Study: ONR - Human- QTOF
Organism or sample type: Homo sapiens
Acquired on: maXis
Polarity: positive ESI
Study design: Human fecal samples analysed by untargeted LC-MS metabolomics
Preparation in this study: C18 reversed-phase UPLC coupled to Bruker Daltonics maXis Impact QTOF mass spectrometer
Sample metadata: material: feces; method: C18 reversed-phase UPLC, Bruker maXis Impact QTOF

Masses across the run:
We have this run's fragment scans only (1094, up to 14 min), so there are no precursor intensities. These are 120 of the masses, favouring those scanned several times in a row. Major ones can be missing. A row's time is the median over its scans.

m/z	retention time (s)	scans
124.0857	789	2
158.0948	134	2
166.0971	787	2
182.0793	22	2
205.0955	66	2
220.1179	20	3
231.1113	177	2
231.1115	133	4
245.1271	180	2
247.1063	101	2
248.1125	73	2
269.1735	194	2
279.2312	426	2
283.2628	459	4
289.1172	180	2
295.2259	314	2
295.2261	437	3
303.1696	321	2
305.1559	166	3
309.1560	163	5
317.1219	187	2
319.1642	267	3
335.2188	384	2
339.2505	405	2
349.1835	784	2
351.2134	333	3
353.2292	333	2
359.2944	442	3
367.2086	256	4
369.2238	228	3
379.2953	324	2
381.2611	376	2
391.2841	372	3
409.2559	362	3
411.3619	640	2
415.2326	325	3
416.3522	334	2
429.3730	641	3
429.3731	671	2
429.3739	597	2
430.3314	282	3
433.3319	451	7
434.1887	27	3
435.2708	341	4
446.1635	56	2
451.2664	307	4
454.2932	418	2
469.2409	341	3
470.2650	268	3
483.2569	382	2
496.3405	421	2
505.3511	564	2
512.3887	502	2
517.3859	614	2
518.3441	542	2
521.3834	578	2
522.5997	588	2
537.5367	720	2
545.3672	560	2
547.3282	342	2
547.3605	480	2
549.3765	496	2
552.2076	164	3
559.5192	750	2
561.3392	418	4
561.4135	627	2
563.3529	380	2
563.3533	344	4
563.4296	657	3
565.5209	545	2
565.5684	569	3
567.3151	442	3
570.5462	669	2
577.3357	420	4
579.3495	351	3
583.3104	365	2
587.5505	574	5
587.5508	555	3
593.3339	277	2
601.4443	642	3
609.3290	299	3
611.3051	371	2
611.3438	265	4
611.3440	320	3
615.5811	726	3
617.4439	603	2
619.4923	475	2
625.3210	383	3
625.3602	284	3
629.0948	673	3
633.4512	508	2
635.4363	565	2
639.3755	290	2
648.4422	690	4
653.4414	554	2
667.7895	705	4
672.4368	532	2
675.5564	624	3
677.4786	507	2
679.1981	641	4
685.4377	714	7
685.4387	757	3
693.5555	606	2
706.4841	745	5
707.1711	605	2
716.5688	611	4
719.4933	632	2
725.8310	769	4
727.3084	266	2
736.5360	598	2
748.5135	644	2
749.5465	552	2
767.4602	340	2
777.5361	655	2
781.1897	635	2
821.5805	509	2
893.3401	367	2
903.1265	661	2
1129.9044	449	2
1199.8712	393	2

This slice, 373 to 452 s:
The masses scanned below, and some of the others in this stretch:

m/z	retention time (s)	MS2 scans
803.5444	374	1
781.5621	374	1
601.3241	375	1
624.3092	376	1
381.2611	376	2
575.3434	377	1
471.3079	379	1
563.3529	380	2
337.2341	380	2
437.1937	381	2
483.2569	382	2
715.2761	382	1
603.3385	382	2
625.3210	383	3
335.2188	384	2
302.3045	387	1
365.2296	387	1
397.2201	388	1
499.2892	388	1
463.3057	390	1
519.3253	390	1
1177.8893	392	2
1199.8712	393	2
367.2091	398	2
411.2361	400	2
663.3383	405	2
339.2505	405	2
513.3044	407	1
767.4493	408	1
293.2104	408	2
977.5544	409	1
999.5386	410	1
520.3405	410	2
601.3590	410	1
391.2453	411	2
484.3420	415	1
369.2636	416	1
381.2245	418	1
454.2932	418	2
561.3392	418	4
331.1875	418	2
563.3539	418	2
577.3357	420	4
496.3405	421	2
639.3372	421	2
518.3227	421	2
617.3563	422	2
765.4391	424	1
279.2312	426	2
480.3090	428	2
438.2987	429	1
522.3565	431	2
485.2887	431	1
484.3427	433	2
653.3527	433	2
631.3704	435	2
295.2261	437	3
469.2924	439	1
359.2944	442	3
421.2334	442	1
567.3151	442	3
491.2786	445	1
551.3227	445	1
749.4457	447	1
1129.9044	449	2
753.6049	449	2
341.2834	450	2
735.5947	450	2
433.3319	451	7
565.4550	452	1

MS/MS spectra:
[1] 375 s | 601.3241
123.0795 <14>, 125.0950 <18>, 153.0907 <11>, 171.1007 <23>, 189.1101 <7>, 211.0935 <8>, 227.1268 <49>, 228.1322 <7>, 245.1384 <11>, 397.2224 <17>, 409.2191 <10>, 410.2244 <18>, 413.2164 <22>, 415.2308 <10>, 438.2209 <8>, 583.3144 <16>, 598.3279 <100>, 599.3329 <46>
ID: Ion formula C30H49O12+; adduct and structure open. This scan alone may not settle the call.

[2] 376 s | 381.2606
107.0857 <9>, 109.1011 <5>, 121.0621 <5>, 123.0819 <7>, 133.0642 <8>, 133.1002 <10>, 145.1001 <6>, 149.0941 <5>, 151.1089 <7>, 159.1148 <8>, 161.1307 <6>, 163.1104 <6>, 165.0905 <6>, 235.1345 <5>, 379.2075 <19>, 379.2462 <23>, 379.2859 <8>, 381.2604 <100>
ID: Fragments with one fitting formula: 145.1001 C11H13+, 133.1002 C10H13+, 109.1011 C8H13+, 107.0857 C8H11+. No confident formula. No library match.

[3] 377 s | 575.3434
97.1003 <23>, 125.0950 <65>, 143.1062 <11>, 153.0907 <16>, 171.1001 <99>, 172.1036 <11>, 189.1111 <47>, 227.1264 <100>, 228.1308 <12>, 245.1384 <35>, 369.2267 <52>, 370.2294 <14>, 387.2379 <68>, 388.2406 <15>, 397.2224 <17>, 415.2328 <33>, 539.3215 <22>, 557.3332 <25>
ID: Ion formula probably C29H51O11+.
Peak assignments: 97.1003 C7H13+; 125.0950 C8H13O+; 143.1062 C8H15O2+; 153.0907 C9H13O2+; 171.1001 C9H15O3+; 189.1111 C9H17O4+; 227.1264 C12H19O4+; 245.1384 C12H21O5+; 369.2267 C20H33O6+; 539.3215 C29H47O9+

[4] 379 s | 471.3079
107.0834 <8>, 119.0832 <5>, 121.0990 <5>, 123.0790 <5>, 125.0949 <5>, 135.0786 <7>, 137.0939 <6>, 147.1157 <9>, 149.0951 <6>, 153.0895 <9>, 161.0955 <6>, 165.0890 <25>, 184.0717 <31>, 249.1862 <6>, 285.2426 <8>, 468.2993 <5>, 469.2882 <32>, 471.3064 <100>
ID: Fragments with one fitting formula: 147.1157 C11H15+. No confident formula. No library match.

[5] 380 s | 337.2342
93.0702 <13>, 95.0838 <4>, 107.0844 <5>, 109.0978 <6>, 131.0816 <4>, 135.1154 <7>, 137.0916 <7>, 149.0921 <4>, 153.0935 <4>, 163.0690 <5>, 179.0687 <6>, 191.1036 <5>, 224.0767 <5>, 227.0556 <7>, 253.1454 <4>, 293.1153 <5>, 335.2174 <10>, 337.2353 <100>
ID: Ion formula probably C20H33O4+. This scan alone may not settle the call.

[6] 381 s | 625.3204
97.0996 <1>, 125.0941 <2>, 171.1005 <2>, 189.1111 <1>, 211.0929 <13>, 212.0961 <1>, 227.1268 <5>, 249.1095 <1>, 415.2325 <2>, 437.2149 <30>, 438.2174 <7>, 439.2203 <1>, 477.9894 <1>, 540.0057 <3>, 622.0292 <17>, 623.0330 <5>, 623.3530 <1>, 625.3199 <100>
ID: Ion formula probably C30H50NaO12+.
Peak assignments: 125.0941 C8H13O+; 171.1005 C9H15O3+; 227.1268 C12H19O4+; 415.2325 C21H35O8+; 437.2149 C23H33O8+; 625.3199 C30H50NaO12+ (precursor)

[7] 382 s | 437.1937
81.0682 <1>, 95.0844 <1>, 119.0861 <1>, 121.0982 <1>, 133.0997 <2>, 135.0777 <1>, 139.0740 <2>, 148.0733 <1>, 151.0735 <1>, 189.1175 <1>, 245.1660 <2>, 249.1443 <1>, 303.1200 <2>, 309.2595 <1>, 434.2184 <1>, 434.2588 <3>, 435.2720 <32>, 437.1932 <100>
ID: Ion formula probably C24H30NaO6+. This scan alone may not settle the call.

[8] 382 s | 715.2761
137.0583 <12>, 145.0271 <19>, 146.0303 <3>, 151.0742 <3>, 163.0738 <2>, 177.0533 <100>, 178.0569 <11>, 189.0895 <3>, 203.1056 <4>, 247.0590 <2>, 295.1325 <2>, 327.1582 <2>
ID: [M+H]+ of C40H42O12, probably COc1cc(C=CC(=O)OCC(Cc2ccc(O)c(OC)c2)C(COC(=O)C=Cc2ccc(O)c(OC)c2)Cc2ccc(O)c(OC)c2)ccc1O. Estimated probability 0.72. Likely class: Dibenzylbutane lignans.
Peak assignments: 137.0583 C8H9O2+ (piece *Cc1ccc(O)c(OC)c1); 145.0271 C9H5O2+; 177.0533 C10H9O3+ feruloyl acylium; 203.1056 C13H15O2+
Possible structures for C40H42O12 [M+H]+ (probability): 0.72 COc1cc(C=CC(=O)OCC(Cc2ccc(O)c(OC)c2)C(COC(=O)C=Cc2ccc(O)c(OC)c2)Cc2ccc(O)c(OC)c2)ccc1O; 0.04 COc1ccc(C=CC(=O)OCC(Cc2ccc(O)c(OC)c2)C(COC(=O)C=Cc2ccc(O)c(OC)c2)Cc2ccc(O)c(OC)c2)cc1O; 0.24 none of these

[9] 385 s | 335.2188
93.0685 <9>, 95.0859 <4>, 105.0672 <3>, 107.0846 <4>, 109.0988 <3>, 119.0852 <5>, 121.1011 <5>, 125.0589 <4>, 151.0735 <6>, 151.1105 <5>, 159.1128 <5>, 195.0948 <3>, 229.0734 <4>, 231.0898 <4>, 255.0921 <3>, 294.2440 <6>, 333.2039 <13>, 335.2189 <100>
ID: Ion formula probably C20H31O4+. This scan alone may not settle the call.

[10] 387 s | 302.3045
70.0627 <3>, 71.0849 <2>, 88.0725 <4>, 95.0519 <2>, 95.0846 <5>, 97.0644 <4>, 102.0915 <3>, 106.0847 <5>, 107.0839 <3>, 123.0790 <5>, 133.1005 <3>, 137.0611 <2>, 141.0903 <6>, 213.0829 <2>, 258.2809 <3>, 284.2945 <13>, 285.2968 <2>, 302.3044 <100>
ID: Ion formula C18H40NO2+; adduct and structure open.

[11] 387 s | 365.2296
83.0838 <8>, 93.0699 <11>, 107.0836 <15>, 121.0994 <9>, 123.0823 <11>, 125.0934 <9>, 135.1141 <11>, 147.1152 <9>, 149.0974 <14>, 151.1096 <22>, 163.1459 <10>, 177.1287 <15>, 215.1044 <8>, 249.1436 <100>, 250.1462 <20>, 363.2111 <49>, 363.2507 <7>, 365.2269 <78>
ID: Fragments with one fitting formula: 93.0699 C7H9+, 83.0838 C6H11+. No confident formula. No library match.

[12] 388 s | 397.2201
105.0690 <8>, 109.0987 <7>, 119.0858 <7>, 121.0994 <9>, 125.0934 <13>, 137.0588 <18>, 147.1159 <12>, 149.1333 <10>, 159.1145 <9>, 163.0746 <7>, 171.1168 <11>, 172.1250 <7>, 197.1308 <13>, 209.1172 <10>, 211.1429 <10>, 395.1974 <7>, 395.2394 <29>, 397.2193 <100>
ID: Ion formula probably C21H33O7+. This scan alone may not settle the call. Estimated probability 0.70.
Peak assignments: 105.0690 C8H9+; 109.0987 C8H13+; 119.0858 C9H11+; 121.0994 C9H13+; 125.0934 C8H13O+; 137.0588 C8H9O2+; 147.1159 C11H15+; 159.1145 C12H15+; 163.0746 C10H11O2+; 171.1168 C13H15+; 197.1308 C15H17+; 209.1172 C12H17O3+; 397.2193 C21H33O7+ (precursor)

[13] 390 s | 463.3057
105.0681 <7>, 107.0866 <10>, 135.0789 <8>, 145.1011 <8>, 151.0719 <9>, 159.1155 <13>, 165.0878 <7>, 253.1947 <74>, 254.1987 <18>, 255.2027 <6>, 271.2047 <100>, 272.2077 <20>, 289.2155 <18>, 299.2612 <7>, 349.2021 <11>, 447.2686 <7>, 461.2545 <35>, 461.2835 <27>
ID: Ion formula probably C27H43O6+. Estimated probability 0.75.
Peak assignments: 105.0681 C8H9+; 135.0789 C9H11O+; 145.1011 C11H13+; 159.1155 C12H15+; 253.1947 C19H25+; 271.2047 C19H27O+; 289.2155 C19H29O2+; 447.2686 C26H39O6+

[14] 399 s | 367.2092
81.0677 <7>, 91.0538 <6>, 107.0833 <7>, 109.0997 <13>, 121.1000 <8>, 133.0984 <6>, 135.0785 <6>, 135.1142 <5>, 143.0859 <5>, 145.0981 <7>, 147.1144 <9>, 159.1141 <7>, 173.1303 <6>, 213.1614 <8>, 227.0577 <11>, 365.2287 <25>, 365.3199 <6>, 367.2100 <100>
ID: Fragments with one fitting formula: 121.1000 C9H13+, 91.0538 C7H7+. Possible markers: 91.0538 (benzyl or tropylium). No confident formula. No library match.

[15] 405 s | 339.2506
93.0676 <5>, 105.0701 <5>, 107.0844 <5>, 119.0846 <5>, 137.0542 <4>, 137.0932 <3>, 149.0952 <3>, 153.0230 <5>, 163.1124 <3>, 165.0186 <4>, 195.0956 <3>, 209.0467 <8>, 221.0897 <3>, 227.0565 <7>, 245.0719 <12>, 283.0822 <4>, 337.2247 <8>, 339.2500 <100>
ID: Ion formula probably C18H36NaO4+. Another ion of the same compound would help confirm this.

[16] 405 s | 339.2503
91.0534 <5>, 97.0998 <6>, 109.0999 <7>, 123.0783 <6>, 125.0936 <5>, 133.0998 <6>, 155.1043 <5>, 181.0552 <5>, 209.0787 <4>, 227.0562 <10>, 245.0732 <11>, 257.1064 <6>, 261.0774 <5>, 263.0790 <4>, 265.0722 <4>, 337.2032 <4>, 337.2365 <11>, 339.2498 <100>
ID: Ion formula probably C18H36NaO4+. Another ion of the same compound would help confirm this.

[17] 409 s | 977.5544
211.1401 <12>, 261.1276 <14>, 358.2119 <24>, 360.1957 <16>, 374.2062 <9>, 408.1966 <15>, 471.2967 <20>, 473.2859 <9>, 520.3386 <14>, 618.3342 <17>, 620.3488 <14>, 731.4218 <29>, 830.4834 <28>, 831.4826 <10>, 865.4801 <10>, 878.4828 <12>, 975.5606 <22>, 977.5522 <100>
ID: Tentatively CCC(C)C1N=C(O)C(Cc2ccccc2)N=C(O)C(CC(C)C)N=C(O)C2CCCN2C(=O)C(Cc2ccccc2)N=C(O)C(C(C)C)N=C(O)C(CC(C)C)N=C(O)C(CC[S+](C)[O-])N=C1O or a related isomer (C51H76N8O9S, [M+H]+). Estimated probability 0.50.
Possible structures for C51H76N8O9S [M+H]+ (probability): 0.40 CCC(C)C1N=C(O)C(Cc2ccccc2)N=C(O)C(CC(C)C)N=C(O)C2CCCN2C(=O)C(Cc2ccccc2)N=C(O)C(C(C)C)N=C(O)C(CC(C)C)N=C(O)C(CC[S+](C)[O-])N=C1O; 0.09 Cyclolinopeptide E, CCC(C)C1NC(=O)C(Cc2ccccc2)NC(=O)C(C(C)CC)NC(=O)C2CCCN2C(=O)C(Cc2ccccc2)NC(=O)C(C(C)C)NC(=O)C(C(C)CC)NC(=O)C(CC[S+](C)[O-])NC1=O; 0.51 none of these

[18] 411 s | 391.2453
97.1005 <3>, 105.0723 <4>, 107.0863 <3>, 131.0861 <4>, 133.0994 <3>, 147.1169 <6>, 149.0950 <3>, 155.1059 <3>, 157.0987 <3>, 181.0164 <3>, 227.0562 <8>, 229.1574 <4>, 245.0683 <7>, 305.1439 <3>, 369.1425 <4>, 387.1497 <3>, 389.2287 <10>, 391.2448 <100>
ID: Ion formula probably C21H36NaO5+. This scan alone may not settle the call.

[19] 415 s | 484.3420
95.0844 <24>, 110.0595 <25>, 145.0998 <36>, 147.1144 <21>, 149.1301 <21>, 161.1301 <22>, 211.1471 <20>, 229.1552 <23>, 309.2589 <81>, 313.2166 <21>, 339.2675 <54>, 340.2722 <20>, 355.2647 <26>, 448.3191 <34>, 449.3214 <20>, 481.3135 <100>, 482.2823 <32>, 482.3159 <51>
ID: Losses from the precursor: 2 H2O to 448.3191. Fragments with one fitting formula: 145.0998 C11H13+. Formula candidates: C27H50NO4S+, score 0.09. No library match.

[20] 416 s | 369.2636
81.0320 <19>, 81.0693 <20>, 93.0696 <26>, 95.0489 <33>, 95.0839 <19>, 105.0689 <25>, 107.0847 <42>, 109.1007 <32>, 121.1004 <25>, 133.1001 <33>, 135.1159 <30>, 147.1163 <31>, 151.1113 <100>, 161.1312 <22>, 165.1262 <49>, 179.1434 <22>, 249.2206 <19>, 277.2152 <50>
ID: Likely the lipid MG 18:3;O (C21H36O5, [M+H]+). Estimated probability 0.71.
Peak assignments: 81.0320 C5H5O+; 81.0693 C6H9+; 93.0696 C7H9+; 95.0489 C6H7O+; 95.0839 C7H11+; 105.0689 C8H9+; 107.0847 C8H11+; 109.1007 C8H13+; 121.1004 C9H13+; 133.1001 C10H13+; 135.1159 C10H15+; 147.1163 C11H15+; 151.1113 C10H15O+; 161.1312 C12H17+; 165.1262 C11H17O+; 249.2206 C17H29O+; 277.2152 C18H29O2+

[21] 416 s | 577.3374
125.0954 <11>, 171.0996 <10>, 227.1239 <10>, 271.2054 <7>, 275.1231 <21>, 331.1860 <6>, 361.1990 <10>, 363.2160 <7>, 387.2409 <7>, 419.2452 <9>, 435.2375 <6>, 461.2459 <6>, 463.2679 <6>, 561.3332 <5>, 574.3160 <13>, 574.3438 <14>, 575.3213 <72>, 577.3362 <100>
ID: No confident formula. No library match.

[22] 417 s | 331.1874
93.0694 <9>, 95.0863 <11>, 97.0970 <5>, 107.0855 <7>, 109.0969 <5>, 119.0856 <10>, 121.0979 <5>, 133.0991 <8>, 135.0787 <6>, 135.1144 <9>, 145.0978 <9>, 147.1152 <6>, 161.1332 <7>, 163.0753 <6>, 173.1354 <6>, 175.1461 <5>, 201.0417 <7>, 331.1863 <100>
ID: Ion formula probably C20H27O4+. This scan alone may not settle the call. Estimated probability 0.87.
Peak assignments: 93.0694 C7H9+; 107.0855 C8H11+; 119.0856 C9H11+; 133.0991 C10H13+; 135.0787 C9H11O+; 135.1144 C10H15+; 147.1152 C11H15+; 163.0753 C10H11O2+; 175.1461 C13H19+; 331.1863 C20H27O4+ (precursor)

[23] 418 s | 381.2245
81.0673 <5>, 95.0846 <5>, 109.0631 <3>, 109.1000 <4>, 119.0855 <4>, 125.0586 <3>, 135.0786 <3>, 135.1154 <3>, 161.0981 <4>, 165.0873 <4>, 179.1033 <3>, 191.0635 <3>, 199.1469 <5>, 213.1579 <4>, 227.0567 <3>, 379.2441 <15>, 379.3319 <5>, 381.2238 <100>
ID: C19H34NaO6+; most likely C19H34O6 as [M+Na]+. No structure assigned. Another ion of the same compound would help confirm this. Estimated probability 0.77.
Peak assignments: 95.0846 C7H11+; 109.0631 C7H9O+; 109.1000 C8H13+; 119.0855 C9H11+; 125.0586 C7H9O2+; 135.0786 C9H11O+; 135.1154 C10H15+; 165.0873 C8H14NaO2+; 199.1469 C15H19+; 381.2238 C19H34NaO6+ (precursor)

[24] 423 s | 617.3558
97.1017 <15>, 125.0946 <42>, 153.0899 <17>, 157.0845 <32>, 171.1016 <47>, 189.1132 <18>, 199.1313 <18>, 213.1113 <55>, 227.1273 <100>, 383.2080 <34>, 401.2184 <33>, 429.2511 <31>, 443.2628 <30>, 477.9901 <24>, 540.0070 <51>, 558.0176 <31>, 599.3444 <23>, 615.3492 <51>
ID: Ion formula probably C31H53O12+. Estimated probability 0.50.
Peak assignments: 97.1017 C7H13+; 125.0946 C8H13O+; 153.0899 C9H13O2+; 157.0845 C8H13O3+; 171.1016 C9H15O3+; 199.1313 C11H19O3+; 213.1113 C11H17O4+; 227.1273 C12H19O4+; 443.2628 C23H39O8+

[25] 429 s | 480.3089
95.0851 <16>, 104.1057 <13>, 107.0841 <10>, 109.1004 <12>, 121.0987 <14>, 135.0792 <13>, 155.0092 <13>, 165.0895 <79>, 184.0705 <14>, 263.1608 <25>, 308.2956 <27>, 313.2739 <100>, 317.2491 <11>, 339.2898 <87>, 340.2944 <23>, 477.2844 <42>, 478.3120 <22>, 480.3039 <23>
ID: Ion formula probably C23H47NO7P+. Estimated probability 0.59. Likely class: Glycerophospholipids.
Peak assignments: 95.0851 C7H11+; 104.1057 C5H14NO+; 107.0841 C8H11+; 109.1004 C8H13+; 121.0987 C9H13+; 135.0792 C9H11O+; 155.0092 C3H8O5P+; 165.0895 C10H13O2+; 184.0705 C5H15NO4P+; 263.1608 C16H23O3+; 480.3039 C23H47NO7P+ (precursor)

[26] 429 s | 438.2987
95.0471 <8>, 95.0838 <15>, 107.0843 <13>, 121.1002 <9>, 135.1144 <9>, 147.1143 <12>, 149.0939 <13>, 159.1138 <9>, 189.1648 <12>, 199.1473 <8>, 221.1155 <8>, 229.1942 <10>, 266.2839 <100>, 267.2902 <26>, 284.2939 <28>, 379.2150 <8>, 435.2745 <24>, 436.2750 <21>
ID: Ion formula probably C21H45NO6P+. Estimated probability 0.62.
Peak assignments: 95.0471 C6H7O+; 95.0838 C7H11+; 107.0843 C8H11+; 121.1002 C9H13+; 135.1144 C10H15+; 147.1143 C11H15+; 149.0939 C10H13O+; 159.1138 C12H15+; 199.1473 C15H19+; 221.1155 C13H17O3+; 229.1942 C17H25+; 266.2839 C18H36N+; 284.2939 C18H38NO+
Possible structures for C21H44NO6P [M+H]+ (probability): 0.23 CCCCCCCCCCCCCCCC(O)C(COP(=O)(O)OC)NC(C)=O; 0.77 none of these

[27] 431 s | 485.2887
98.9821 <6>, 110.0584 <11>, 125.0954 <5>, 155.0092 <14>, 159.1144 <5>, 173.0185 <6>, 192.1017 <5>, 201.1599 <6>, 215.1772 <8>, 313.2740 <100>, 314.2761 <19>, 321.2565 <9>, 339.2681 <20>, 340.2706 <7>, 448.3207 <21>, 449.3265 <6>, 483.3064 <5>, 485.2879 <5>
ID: Ion formula probably C22H46O9P+.

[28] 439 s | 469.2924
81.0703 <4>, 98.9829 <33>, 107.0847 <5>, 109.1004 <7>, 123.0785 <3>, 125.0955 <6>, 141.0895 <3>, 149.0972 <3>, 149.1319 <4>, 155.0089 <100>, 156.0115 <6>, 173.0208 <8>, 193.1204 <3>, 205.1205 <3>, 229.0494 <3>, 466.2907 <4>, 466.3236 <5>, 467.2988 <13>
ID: Ion formula probably C27H42NaO5+. Another ion of the same compound would help confirm this. Estimated probability 0.69.
Peak assignments: 107.0847 C8H11+; 109.1004 C8H13+; 125.0955 C8H13O+; 149.1319 C11H17+

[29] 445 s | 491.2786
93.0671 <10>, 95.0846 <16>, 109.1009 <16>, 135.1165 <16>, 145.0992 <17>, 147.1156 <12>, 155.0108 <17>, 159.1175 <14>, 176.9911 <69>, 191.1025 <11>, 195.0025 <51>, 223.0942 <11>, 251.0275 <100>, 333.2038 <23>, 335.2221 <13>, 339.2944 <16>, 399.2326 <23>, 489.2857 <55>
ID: Tentatively the lipid LPG O-16:1 (C22H45O8P, [M+Na]+). This scan alone may not settle the call. Estimated probability 0.54.
Peak assignments: 95.0846 C7H11+; 109.1009 C8H13+; 135.1165 C10H15+; 145.0992 C11H13+; 147.1156 C11H15+; 176.9911 C3H7NaO5P+; 223.0942 C12H15O4+; 333.2038 C20H29O4+

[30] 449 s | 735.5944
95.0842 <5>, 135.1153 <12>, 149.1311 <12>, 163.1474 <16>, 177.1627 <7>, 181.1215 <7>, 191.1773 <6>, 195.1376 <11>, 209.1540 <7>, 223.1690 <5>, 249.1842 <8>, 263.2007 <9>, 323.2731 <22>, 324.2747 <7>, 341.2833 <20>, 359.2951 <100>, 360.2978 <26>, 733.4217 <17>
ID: Ion formula probably C48H79O5+.

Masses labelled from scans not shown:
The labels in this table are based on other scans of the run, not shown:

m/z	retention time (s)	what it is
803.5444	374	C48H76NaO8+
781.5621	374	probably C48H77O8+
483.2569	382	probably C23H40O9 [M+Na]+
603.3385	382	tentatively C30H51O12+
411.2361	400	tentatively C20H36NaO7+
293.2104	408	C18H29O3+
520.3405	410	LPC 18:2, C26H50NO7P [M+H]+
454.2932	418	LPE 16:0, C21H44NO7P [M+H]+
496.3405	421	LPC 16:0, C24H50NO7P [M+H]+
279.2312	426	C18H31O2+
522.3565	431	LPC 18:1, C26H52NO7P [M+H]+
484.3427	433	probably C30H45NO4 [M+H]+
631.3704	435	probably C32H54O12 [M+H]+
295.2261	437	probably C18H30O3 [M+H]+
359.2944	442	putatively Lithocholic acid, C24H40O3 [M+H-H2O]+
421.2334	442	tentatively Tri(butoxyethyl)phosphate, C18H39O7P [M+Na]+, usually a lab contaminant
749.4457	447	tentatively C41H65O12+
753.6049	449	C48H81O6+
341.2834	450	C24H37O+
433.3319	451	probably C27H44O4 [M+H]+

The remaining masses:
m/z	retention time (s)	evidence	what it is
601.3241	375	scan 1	probably C30H49O12+
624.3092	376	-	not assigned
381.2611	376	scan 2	not assigned
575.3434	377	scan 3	tentatively C29H51O11+
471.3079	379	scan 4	not assigned
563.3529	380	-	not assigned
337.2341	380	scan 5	tentatively C20H33O4+
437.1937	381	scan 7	tentatively C24H30NaO6+
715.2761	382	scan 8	likely COc1cc(C=CC(=O)OCC(Cc2ccc(O)c(OC)c2)C(COC(=O)C=Cc2ccc(O)c(OC)c2)Cc2ccc(O)c(OC)c2)ccc1O, C40H42O12 [M+H]+
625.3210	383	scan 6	tentatively C30H50NaO12+
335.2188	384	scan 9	tentatively C20H31O4+
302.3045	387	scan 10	probably C18H40NO2+
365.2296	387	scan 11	not assigned
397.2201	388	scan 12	tentatively C21H33O7+
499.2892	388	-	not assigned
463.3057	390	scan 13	tentatively C27H43O6+
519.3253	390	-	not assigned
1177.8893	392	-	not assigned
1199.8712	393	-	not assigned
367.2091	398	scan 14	not assigned
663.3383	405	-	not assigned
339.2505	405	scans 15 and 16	tentatively C18H36NaO4+
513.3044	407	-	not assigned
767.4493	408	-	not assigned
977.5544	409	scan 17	tentatively CCC(C)C1N=C(O)C(Cc2ccccc2)N=C(O)C(CC(C)C)N=C(O)C2CCCN2C(=O)C(Cc2ccccc2)N=C(O)C(C(C)C)N=C(O)C(CC(C)C)N=C(O)C(CC[S+](C)[O-])N=C1O or an isomer, C51H76N8O9S [M+H]+
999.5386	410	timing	probably [M+Na]+ of the molecule that gives 977.5544 (C51H76N8O9S)
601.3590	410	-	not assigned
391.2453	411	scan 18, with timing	probably [M+Na]+ of the molecule that gives 369.2636 (likely MG 18:3;O)
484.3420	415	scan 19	not assigned
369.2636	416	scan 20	likely MG 18:3;O, C21H36O5 [M+H]+
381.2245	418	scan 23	probably C19H34O6 [M+Na]+
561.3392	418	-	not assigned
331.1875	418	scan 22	tentatively C20H27O4+
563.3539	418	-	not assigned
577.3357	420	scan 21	not assigned
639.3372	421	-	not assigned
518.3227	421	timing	probably [M+Na]+ of the molecule that gives 496.3405 (LPC 16:0)
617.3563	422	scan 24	tentatively C31H53O12+
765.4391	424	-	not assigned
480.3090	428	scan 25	tentatively C23H47NO7P+
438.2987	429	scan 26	tentatively C21H45NO6P+
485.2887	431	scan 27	tentatively C22H46O9P+
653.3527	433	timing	probably [M+Na]+ of the molecule that gives 631.3704 (C32H54O12)
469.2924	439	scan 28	tentatively C27H42NaO5+
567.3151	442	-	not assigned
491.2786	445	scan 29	tentatively LPG O-16:1, C22H45O8P [M+Na]+
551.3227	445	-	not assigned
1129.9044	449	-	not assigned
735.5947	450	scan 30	tentatively C48H79O5+
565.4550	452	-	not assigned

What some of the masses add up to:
- At 409 s, 2 masses probably come from one molecule, tentatively CCC(C)C1N=C(O)C(Cc2ccccc2)N=C(O)C(CC(C)C)N=C(O)C2CCCN2C(=O)C(Cc2ccccc2)N=C(O)C(C(C)C)N=C(O)C(CC(C)C)N=C(O)C(CC[S+](C)[O-])N=C1O or an isomer (C51H76N8O9S): 977.5544 [M+H]+ and 999.5386 [M+Na]+.
- At 416 s, 2 masses probably come from one molecule, likely MG 18:3;O (C21H36O5): 369.2636 [M+H]+ and 391.2453 [M+Na]+.
- At 421 s, 2 masses probably come from one molecule, LPC 16:0 (C24H50NO7P): 496.3405 [M+H]+ and 518.3227 [M+Na]+.
- At 435 s, 2 masses probably come from one molecule, C32H54O12: 631.3704 [M+H]+ and 653.3527 [M+Na]+.